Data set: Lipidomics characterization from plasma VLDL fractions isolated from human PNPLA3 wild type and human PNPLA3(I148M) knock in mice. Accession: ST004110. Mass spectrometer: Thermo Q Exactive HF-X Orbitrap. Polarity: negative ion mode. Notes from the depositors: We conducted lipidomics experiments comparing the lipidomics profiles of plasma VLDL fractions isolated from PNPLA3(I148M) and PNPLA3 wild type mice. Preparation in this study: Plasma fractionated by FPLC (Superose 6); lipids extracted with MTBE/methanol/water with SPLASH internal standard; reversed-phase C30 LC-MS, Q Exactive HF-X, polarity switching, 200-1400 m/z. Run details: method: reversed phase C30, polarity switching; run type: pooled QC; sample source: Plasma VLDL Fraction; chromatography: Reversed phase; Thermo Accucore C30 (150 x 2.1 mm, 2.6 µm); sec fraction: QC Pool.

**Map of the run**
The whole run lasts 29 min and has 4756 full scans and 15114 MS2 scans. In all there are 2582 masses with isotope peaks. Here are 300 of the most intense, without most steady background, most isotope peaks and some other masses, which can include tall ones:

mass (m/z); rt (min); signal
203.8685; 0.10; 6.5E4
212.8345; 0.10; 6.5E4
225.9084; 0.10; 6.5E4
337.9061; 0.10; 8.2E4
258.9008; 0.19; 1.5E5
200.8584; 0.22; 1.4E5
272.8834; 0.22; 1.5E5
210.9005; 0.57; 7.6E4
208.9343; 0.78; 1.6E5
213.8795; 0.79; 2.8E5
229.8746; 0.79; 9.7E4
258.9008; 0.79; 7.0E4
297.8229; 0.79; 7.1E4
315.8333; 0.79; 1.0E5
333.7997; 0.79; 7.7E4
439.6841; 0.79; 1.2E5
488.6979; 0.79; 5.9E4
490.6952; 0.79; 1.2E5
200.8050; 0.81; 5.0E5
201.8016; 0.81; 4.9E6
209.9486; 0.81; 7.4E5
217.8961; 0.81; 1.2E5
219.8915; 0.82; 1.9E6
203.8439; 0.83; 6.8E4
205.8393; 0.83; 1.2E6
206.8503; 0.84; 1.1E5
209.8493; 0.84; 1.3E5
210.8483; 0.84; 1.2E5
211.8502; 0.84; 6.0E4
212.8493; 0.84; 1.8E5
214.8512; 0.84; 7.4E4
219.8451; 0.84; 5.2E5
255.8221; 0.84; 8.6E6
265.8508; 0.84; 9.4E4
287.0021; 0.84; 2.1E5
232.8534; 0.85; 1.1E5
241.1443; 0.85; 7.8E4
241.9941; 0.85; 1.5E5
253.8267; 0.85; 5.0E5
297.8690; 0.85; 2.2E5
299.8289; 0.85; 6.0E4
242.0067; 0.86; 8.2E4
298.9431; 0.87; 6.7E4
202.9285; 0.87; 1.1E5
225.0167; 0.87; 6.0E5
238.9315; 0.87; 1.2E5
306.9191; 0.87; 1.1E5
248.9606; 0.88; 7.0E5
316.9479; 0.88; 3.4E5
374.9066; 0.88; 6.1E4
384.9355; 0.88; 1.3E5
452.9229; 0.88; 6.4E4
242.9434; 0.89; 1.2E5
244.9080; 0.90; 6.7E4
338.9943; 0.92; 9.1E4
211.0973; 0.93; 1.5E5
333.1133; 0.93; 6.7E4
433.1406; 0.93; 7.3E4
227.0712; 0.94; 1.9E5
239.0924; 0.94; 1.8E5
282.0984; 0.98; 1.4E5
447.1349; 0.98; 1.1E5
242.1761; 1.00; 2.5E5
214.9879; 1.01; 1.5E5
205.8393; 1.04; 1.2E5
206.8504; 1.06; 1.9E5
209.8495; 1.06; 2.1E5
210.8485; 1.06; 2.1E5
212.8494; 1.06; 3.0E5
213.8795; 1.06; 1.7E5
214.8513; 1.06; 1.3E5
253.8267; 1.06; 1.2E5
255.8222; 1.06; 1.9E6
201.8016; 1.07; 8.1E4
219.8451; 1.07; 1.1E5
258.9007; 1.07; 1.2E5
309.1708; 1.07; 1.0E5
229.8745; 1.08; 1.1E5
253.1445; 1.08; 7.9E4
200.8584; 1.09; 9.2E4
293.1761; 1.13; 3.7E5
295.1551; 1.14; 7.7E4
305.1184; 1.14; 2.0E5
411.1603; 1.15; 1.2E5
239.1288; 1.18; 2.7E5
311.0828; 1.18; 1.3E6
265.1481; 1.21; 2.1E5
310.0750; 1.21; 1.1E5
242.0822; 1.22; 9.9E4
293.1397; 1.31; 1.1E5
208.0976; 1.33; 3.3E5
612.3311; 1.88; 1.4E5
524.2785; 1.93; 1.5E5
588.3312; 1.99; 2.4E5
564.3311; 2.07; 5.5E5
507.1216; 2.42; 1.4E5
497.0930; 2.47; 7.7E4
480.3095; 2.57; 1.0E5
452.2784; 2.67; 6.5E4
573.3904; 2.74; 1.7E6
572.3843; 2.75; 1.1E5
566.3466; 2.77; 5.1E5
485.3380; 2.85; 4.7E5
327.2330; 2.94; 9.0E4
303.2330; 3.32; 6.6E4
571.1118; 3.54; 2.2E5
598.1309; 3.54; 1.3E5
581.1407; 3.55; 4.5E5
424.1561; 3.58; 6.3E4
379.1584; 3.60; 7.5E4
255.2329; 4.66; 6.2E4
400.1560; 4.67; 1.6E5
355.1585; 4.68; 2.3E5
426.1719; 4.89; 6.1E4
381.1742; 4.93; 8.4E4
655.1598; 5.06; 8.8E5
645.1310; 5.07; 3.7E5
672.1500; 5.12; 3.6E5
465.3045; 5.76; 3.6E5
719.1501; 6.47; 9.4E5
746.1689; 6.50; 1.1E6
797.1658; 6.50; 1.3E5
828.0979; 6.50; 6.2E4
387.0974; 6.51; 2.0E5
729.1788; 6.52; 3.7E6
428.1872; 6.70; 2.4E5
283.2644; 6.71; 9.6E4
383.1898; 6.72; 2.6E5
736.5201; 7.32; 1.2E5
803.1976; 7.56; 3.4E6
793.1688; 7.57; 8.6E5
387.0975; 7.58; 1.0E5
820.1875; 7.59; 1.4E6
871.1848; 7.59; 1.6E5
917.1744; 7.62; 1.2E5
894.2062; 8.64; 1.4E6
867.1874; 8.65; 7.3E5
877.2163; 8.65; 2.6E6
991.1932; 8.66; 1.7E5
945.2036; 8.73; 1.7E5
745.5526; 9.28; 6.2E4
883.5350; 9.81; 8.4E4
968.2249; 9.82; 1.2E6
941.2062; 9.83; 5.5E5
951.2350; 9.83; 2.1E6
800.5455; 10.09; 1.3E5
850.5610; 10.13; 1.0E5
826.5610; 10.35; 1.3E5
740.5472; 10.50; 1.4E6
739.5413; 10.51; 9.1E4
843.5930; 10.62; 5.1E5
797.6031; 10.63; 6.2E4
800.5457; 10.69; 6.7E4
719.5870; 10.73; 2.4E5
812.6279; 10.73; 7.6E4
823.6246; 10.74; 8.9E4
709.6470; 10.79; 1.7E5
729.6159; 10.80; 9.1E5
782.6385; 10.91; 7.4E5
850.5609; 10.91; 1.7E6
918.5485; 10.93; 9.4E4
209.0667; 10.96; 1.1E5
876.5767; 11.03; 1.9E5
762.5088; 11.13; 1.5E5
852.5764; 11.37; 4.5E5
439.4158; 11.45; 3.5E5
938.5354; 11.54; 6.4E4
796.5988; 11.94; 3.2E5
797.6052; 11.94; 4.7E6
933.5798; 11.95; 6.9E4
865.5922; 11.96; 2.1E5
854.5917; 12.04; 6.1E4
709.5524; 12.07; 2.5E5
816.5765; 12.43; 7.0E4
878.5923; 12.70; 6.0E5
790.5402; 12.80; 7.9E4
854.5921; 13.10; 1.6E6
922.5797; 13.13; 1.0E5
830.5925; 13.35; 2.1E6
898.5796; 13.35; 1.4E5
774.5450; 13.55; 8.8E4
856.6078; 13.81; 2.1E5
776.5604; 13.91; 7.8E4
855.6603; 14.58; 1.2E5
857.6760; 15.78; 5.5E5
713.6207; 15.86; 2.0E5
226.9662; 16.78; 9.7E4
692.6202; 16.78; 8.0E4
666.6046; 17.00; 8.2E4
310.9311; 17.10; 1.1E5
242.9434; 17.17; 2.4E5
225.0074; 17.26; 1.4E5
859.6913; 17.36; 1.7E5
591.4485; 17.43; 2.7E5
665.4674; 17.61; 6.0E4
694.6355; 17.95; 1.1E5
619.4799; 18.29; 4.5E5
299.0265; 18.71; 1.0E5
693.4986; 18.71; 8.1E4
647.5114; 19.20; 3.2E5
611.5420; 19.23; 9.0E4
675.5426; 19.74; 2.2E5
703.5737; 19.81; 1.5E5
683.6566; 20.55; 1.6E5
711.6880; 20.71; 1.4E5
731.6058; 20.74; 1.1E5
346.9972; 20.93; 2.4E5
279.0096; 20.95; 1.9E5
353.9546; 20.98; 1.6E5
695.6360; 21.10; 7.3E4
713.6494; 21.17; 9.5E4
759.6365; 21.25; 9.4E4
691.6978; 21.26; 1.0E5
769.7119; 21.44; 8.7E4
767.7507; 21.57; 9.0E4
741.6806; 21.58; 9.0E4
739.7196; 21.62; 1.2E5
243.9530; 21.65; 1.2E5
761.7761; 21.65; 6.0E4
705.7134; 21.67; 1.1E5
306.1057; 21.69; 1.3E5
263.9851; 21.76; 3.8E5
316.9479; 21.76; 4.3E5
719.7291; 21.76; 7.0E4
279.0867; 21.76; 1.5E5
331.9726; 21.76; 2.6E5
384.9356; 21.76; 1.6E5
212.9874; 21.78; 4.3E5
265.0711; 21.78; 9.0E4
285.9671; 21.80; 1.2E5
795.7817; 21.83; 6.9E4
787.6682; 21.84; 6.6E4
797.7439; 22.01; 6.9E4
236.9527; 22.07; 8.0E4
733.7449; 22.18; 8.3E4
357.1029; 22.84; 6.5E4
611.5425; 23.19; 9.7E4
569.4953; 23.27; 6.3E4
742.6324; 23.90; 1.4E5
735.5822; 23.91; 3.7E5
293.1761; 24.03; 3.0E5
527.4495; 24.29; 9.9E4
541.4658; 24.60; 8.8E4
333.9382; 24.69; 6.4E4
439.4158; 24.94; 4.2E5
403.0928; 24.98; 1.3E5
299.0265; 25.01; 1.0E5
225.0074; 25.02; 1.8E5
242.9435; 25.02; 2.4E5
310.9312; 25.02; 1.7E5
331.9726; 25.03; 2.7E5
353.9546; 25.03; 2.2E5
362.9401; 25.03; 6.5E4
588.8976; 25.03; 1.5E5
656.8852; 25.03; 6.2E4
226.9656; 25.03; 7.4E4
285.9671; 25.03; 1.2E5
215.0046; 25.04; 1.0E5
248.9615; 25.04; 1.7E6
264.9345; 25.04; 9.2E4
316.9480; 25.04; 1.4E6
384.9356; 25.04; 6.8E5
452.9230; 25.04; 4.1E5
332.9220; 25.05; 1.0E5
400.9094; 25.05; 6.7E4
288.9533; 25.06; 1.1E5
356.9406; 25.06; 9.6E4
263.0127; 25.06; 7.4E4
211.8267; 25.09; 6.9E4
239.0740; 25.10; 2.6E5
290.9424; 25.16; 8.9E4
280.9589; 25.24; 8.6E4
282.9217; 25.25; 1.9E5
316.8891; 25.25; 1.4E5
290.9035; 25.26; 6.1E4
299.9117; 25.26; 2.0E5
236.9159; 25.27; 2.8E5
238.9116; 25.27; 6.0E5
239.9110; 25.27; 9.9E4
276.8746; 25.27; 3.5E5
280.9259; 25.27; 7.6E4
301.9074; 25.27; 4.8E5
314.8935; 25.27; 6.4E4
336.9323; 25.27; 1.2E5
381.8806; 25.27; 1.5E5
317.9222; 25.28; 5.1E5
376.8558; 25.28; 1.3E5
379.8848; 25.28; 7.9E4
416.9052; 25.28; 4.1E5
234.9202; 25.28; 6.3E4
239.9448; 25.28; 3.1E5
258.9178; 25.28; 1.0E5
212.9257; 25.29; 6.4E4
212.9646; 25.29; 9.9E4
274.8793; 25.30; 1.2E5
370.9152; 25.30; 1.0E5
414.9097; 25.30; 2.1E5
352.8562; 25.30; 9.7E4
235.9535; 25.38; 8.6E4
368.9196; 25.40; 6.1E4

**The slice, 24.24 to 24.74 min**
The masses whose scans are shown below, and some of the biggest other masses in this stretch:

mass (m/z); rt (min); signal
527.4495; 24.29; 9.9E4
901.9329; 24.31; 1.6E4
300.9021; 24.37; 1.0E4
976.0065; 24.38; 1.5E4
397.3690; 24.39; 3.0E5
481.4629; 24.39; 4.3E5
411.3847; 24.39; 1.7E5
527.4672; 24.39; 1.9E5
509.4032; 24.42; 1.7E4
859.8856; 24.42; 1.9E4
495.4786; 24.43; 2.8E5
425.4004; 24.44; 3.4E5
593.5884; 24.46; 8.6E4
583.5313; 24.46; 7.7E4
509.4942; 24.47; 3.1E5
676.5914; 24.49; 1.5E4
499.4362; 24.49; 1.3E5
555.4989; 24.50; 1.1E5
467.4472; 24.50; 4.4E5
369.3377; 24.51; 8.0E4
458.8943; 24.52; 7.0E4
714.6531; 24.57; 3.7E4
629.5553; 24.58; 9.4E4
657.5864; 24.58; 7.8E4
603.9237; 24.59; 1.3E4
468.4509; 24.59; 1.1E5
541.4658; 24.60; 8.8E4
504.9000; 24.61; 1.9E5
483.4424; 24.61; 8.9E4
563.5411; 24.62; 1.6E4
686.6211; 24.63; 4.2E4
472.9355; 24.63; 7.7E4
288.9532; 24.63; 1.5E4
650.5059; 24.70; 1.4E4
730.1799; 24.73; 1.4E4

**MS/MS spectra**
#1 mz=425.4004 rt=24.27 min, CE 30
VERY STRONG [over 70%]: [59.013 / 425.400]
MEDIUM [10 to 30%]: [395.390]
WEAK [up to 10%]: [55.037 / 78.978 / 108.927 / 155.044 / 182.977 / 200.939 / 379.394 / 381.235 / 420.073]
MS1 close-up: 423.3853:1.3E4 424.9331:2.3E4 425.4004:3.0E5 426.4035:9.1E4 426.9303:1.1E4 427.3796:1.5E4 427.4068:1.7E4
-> The ion is C27H53O3-.

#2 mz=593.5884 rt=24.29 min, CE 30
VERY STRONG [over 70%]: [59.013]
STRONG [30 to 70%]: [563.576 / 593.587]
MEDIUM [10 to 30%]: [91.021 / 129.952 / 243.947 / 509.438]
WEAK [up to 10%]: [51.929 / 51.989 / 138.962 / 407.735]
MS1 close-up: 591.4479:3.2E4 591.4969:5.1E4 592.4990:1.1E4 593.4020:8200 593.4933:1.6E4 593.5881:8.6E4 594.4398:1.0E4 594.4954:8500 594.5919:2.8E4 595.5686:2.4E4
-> Tentative composition C39H77O3-. Estimated probability 0.56.
Assigned peaks:
  593.587 C39H77O3- precursor
  563.576 C38H75O2- (loss of CH2O)
  59.013 C2H3O2-

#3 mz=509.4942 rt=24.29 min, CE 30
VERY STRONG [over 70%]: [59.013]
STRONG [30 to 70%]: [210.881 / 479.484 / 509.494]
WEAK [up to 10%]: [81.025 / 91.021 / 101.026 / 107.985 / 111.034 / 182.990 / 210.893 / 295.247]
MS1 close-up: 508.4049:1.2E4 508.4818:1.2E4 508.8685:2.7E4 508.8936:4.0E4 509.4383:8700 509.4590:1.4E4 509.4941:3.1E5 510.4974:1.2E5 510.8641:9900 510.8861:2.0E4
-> Tentative composition C33H65O3-.

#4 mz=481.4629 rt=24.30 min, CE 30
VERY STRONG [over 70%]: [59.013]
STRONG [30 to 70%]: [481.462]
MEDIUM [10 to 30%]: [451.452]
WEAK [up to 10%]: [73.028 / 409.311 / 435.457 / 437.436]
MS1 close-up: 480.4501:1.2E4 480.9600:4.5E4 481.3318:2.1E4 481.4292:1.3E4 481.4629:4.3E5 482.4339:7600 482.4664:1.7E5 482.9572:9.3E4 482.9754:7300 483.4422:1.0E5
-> The ion is C31H61O3-.

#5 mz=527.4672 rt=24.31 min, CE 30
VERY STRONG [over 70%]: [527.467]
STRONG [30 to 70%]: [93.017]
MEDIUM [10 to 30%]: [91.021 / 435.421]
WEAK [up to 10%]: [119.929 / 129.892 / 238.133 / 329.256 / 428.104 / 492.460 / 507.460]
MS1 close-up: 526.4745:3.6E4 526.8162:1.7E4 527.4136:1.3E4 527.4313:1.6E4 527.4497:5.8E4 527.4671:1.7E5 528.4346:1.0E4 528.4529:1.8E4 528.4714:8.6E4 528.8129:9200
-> Tentative composition C32H63O5-. Another ion of the same compound would help confirm this.

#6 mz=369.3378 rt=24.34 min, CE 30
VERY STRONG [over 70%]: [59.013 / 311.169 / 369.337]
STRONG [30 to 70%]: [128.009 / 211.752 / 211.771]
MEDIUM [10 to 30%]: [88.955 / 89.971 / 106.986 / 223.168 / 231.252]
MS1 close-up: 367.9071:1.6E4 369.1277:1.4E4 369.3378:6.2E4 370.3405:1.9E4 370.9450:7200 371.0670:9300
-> Tentative composition C23H45O3-. Much of the strong signal is not assigned to this ion.

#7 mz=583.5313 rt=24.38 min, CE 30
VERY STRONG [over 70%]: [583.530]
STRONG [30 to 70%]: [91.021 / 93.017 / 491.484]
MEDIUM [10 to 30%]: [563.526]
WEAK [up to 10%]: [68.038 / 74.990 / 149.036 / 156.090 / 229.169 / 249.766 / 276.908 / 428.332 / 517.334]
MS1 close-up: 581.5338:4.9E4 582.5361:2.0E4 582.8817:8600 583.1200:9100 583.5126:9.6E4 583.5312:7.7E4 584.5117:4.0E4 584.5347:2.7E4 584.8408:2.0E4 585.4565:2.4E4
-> Tentative composition C36H71O5-. Another ion of the same compound would help confirm this. The spectrum may be mixed.

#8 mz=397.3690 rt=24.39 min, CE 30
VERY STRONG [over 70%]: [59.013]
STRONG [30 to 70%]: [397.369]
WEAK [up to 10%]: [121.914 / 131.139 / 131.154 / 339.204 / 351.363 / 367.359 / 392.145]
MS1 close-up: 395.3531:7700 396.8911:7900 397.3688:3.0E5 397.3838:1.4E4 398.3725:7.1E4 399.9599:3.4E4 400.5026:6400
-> The ion is C25H49O3-.

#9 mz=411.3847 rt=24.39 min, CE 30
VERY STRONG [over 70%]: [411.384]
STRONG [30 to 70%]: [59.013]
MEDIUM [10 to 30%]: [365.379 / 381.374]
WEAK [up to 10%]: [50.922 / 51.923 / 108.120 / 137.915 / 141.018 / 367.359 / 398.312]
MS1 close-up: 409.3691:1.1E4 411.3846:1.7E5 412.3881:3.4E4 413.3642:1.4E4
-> Losses from the precursor: CH2O to 381.374, CH2O2 to 365.379.

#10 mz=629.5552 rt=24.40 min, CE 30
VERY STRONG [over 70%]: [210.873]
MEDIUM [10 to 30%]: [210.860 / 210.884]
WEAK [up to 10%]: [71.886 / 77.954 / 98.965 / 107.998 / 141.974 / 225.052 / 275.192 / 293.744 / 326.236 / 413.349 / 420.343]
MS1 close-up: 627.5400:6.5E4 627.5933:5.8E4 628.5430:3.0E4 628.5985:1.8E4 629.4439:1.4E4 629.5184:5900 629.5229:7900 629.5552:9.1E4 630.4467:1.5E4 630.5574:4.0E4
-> Likely inorganic or metal-containing ion. Estimated probability 0.65.

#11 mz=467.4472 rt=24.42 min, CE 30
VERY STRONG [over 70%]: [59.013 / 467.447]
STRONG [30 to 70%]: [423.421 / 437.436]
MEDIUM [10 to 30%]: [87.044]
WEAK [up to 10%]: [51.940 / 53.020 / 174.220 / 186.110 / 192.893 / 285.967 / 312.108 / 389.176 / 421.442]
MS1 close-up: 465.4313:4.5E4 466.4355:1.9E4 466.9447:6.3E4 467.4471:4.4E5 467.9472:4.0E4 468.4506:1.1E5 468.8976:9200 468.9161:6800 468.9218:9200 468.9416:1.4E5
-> The ion is C30H59O3-. Estimated probability 0.99.
Assigned peaks:
  467.447 C30H59O3- precursor
  437.436 C29H57O2- (loss of CH2O)
  423.421 C28H55O2- (loss of C2H4O)
  421.442 C29H57O- (loss of CH2O2)
  87.044 C4H7O2-

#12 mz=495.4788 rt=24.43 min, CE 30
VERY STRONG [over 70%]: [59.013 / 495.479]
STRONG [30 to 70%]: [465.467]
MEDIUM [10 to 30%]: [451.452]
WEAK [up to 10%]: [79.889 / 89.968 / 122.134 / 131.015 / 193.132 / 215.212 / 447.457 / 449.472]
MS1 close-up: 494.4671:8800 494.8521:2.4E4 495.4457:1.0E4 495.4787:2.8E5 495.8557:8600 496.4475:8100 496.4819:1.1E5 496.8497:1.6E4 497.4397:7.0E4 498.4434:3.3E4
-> The ion is C32H63O3-.

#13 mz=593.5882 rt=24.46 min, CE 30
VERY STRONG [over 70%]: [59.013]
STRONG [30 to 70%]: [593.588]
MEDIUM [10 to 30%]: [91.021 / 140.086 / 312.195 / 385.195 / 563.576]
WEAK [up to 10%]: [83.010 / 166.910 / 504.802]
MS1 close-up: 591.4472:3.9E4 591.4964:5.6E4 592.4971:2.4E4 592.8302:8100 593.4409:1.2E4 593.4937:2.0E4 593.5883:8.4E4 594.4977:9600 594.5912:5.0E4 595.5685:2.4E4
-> Tentative composition C39H77O3-. Estimated probability 0.56.
Assigned peaks:
  593.588 C39H77O3- precursor
  563.576 C38H75O2- (loss of CH2O)
  59.013 C2H3O2-

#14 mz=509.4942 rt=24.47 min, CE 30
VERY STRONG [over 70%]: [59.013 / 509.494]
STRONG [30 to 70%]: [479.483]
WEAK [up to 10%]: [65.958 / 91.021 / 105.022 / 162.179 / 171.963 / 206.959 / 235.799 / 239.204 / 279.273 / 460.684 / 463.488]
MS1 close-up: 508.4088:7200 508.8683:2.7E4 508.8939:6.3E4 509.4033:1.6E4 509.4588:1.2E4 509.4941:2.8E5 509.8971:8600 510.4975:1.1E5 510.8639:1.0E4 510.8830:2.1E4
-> Tentative composition C33H65O3-.

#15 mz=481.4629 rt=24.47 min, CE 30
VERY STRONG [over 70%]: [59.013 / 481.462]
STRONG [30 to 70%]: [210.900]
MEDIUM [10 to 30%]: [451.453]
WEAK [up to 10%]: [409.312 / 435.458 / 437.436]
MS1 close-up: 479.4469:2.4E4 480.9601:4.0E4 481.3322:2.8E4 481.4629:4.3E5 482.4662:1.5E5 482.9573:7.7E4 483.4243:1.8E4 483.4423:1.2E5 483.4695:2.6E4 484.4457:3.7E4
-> The ion is C31H61O3-.

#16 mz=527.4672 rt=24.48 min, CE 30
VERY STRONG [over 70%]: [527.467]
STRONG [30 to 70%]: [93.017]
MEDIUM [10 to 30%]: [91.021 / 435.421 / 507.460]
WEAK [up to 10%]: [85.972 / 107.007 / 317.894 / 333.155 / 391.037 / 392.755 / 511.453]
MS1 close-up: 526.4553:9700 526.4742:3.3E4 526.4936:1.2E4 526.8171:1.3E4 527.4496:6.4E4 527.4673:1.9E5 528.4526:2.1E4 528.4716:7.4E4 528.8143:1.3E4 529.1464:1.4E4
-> Tentative composition C32H63O5-. Another ion of the same compound would help confirm this.

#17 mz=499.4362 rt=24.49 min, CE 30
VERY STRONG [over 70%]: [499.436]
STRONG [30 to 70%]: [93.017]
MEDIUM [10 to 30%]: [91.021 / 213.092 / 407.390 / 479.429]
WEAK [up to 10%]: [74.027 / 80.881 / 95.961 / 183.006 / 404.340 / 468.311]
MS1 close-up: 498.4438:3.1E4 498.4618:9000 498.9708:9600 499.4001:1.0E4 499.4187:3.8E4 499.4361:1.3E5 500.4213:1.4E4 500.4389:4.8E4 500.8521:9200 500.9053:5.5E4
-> Tentative composition C30H59O5-. Another ion of the same compound would help confirm this.

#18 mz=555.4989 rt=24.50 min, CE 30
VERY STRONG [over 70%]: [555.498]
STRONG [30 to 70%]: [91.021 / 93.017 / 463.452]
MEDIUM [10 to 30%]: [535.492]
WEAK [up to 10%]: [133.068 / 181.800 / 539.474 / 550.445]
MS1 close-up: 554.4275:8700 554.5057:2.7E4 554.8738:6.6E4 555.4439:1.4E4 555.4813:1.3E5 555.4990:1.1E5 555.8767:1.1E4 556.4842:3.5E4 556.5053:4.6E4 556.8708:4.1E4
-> Tentative composition C34H67O5-. Another ion of the same compound would help confirm this. The spectrum may be mixed.

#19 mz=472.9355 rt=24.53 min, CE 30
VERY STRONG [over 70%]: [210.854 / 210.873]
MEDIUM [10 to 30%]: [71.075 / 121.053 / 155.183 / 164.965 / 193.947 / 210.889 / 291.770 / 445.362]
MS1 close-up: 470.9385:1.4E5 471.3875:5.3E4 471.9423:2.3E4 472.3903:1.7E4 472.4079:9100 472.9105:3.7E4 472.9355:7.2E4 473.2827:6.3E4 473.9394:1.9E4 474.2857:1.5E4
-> Likely inorganic or metal-containing ion. Estimated probability 0.65. The spectrum may be mixed.

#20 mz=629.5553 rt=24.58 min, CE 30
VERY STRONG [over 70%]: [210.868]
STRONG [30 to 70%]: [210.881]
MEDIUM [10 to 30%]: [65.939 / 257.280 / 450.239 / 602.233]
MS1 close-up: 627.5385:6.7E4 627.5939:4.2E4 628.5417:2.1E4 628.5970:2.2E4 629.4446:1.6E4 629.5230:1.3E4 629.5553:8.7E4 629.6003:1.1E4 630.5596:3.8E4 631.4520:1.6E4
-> Likely inorganic or metal-containing ion. Estimated probability 0.65.

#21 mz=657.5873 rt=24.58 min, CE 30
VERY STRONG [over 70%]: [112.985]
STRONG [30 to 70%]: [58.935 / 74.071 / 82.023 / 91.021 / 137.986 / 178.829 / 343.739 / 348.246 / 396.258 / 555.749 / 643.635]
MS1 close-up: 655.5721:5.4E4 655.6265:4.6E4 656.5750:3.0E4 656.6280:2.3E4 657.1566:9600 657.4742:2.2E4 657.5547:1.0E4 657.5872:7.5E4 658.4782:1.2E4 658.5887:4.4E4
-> Likely inorganic or metal-containing ion. Estimated probability 0.65.

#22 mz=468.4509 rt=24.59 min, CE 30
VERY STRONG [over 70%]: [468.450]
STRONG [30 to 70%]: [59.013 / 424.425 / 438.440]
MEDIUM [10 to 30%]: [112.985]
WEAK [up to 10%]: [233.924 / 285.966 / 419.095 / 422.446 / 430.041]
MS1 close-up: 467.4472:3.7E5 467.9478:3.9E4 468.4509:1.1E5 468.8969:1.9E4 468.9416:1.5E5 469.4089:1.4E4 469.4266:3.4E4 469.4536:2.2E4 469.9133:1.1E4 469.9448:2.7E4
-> The ion is C30H59O3-. The selected precursor is its M+1 isotope peak. The spectrum may be mixed.

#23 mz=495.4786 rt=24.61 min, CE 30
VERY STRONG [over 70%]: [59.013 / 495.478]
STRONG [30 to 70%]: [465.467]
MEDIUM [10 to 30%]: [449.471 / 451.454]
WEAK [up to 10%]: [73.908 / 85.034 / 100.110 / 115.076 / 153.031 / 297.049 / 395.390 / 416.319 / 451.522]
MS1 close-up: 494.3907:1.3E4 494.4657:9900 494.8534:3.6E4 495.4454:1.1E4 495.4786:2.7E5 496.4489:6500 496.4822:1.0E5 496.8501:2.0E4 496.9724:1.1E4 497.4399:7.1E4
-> Losses from the precursor: CH2O to 465.467, CH2O2 to 449.471.

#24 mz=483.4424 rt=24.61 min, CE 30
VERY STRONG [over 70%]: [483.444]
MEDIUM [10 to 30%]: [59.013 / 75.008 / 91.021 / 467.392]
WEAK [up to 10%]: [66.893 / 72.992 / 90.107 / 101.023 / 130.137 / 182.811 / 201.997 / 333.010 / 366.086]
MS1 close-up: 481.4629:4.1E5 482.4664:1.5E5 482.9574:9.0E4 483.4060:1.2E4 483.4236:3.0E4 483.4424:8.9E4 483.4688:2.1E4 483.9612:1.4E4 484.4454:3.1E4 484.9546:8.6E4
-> Tentative composition C30H59O4-. This scan alone may not settle the call. The spectrum may be mixed.

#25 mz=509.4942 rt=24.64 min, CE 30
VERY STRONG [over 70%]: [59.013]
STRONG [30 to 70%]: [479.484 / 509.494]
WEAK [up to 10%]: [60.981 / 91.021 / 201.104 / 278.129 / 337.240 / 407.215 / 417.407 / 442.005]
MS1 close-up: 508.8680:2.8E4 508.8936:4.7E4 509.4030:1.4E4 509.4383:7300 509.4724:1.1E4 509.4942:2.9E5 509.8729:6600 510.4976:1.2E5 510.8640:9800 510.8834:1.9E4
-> Tentative composition C33H65O3-. Estimated probability 0.79.
Assigned peaks:
  509.494 C33H65O3- precursor
  479.484 C32H63O2- (loss of CH2O)
  59.013 C2H3O2-

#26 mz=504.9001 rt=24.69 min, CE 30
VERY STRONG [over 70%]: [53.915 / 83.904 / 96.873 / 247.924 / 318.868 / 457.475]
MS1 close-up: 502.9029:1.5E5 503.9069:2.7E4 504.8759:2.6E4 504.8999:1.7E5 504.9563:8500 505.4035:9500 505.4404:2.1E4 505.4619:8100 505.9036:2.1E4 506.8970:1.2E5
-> Likely inorganic or metal-containing ion. Estimated probability 0.65.

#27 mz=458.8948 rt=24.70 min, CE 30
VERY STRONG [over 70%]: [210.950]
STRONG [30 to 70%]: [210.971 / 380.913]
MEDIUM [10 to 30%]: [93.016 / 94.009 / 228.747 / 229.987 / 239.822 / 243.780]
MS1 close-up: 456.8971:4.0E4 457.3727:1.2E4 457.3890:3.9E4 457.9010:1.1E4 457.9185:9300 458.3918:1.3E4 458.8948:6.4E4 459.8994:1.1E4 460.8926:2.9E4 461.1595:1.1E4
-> Likely inorganic or metal-containing ion. Estimated probability 0.65.

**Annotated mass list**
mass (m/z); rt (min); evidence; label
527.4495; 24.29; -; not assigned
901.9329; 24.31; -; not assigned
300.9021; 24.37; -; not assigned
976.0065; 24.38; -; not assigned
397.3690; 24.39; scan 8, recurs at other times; probably C25H49O3- (perhaps background, or a peak's tail)
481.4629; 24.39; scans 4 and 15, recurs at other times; probably C31H61O3- (perhaps background, or a peak's tail)
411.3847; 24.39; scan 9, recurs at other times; not assigned (perhaps background, or a peak's tail)
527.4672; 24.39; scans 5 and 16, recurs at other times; tentatively C32H63O5- (perhaps background, or a peak's tail)
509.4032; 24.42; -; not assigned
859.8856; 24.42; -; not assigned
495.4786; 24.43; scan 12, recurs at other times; probably C32H63O3- (perhaps background, or a peak's tail)
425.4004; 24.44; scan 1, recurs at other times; probably C27H53O3- (perhaps background, or a peak's tail)
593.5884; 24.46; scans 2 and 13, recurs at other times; tentatively C39H77O3- (perhaps background, or a peak's tail)
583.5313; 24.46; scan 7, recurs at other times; tentatively C36H71O5- (the spectrum may be mixed) (perhaps background, or a peak's tail)
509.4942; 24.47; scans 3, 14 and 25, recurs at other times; tentatively C33H65O3- (perhaps background, or a peak's tail)
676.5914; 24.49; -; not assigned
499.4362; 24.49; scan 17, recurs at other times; tentatively C30H59O5- (perhaps background, or a peak's tail)
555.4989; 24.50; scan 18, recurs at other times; tentatively C34H67O5- (the spectrum may be mixed) (perhaps background, or a peak's tail)
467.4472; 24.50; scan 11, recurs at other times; C30H59O3- (perhaps background, or a peak's tail)
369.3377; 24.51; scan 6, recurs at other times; tentatively C23H45O3- (the spectrum may be mixed) (perhaps background, or a peak's tail)
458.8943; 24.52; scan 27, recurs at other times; probably an inorganic or metal-containing ion (perhaps background, or a peak's tail)
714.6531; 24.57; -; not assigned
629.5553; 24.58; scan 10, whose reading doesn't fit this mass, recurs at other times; not assigned (perhaps background, or a peak's tail)
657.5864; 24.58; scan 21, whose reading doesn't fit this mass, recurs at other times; not assigned (perhaps background, or a peak's tail)
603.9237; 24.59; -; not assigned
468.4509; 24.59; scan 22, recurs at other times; perhaps an isotope peak of C30H59O3- (perhaps background, or a peak's tail)
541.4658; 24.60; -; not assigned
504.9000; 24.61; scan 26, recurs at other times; probably an inorganic or metal-containing ion (perhaps background, or a peak's tail)
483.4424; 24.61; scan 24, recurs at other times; tentatively C30H59O4- (the spectrum may be mixed) (perhaps background, or a peak's tail)
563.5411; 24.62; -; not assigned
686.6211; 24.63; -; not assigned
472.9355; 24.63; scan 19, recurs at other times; probably an inorganic or metal-containing ion (perhaps background, or a peak's tail)
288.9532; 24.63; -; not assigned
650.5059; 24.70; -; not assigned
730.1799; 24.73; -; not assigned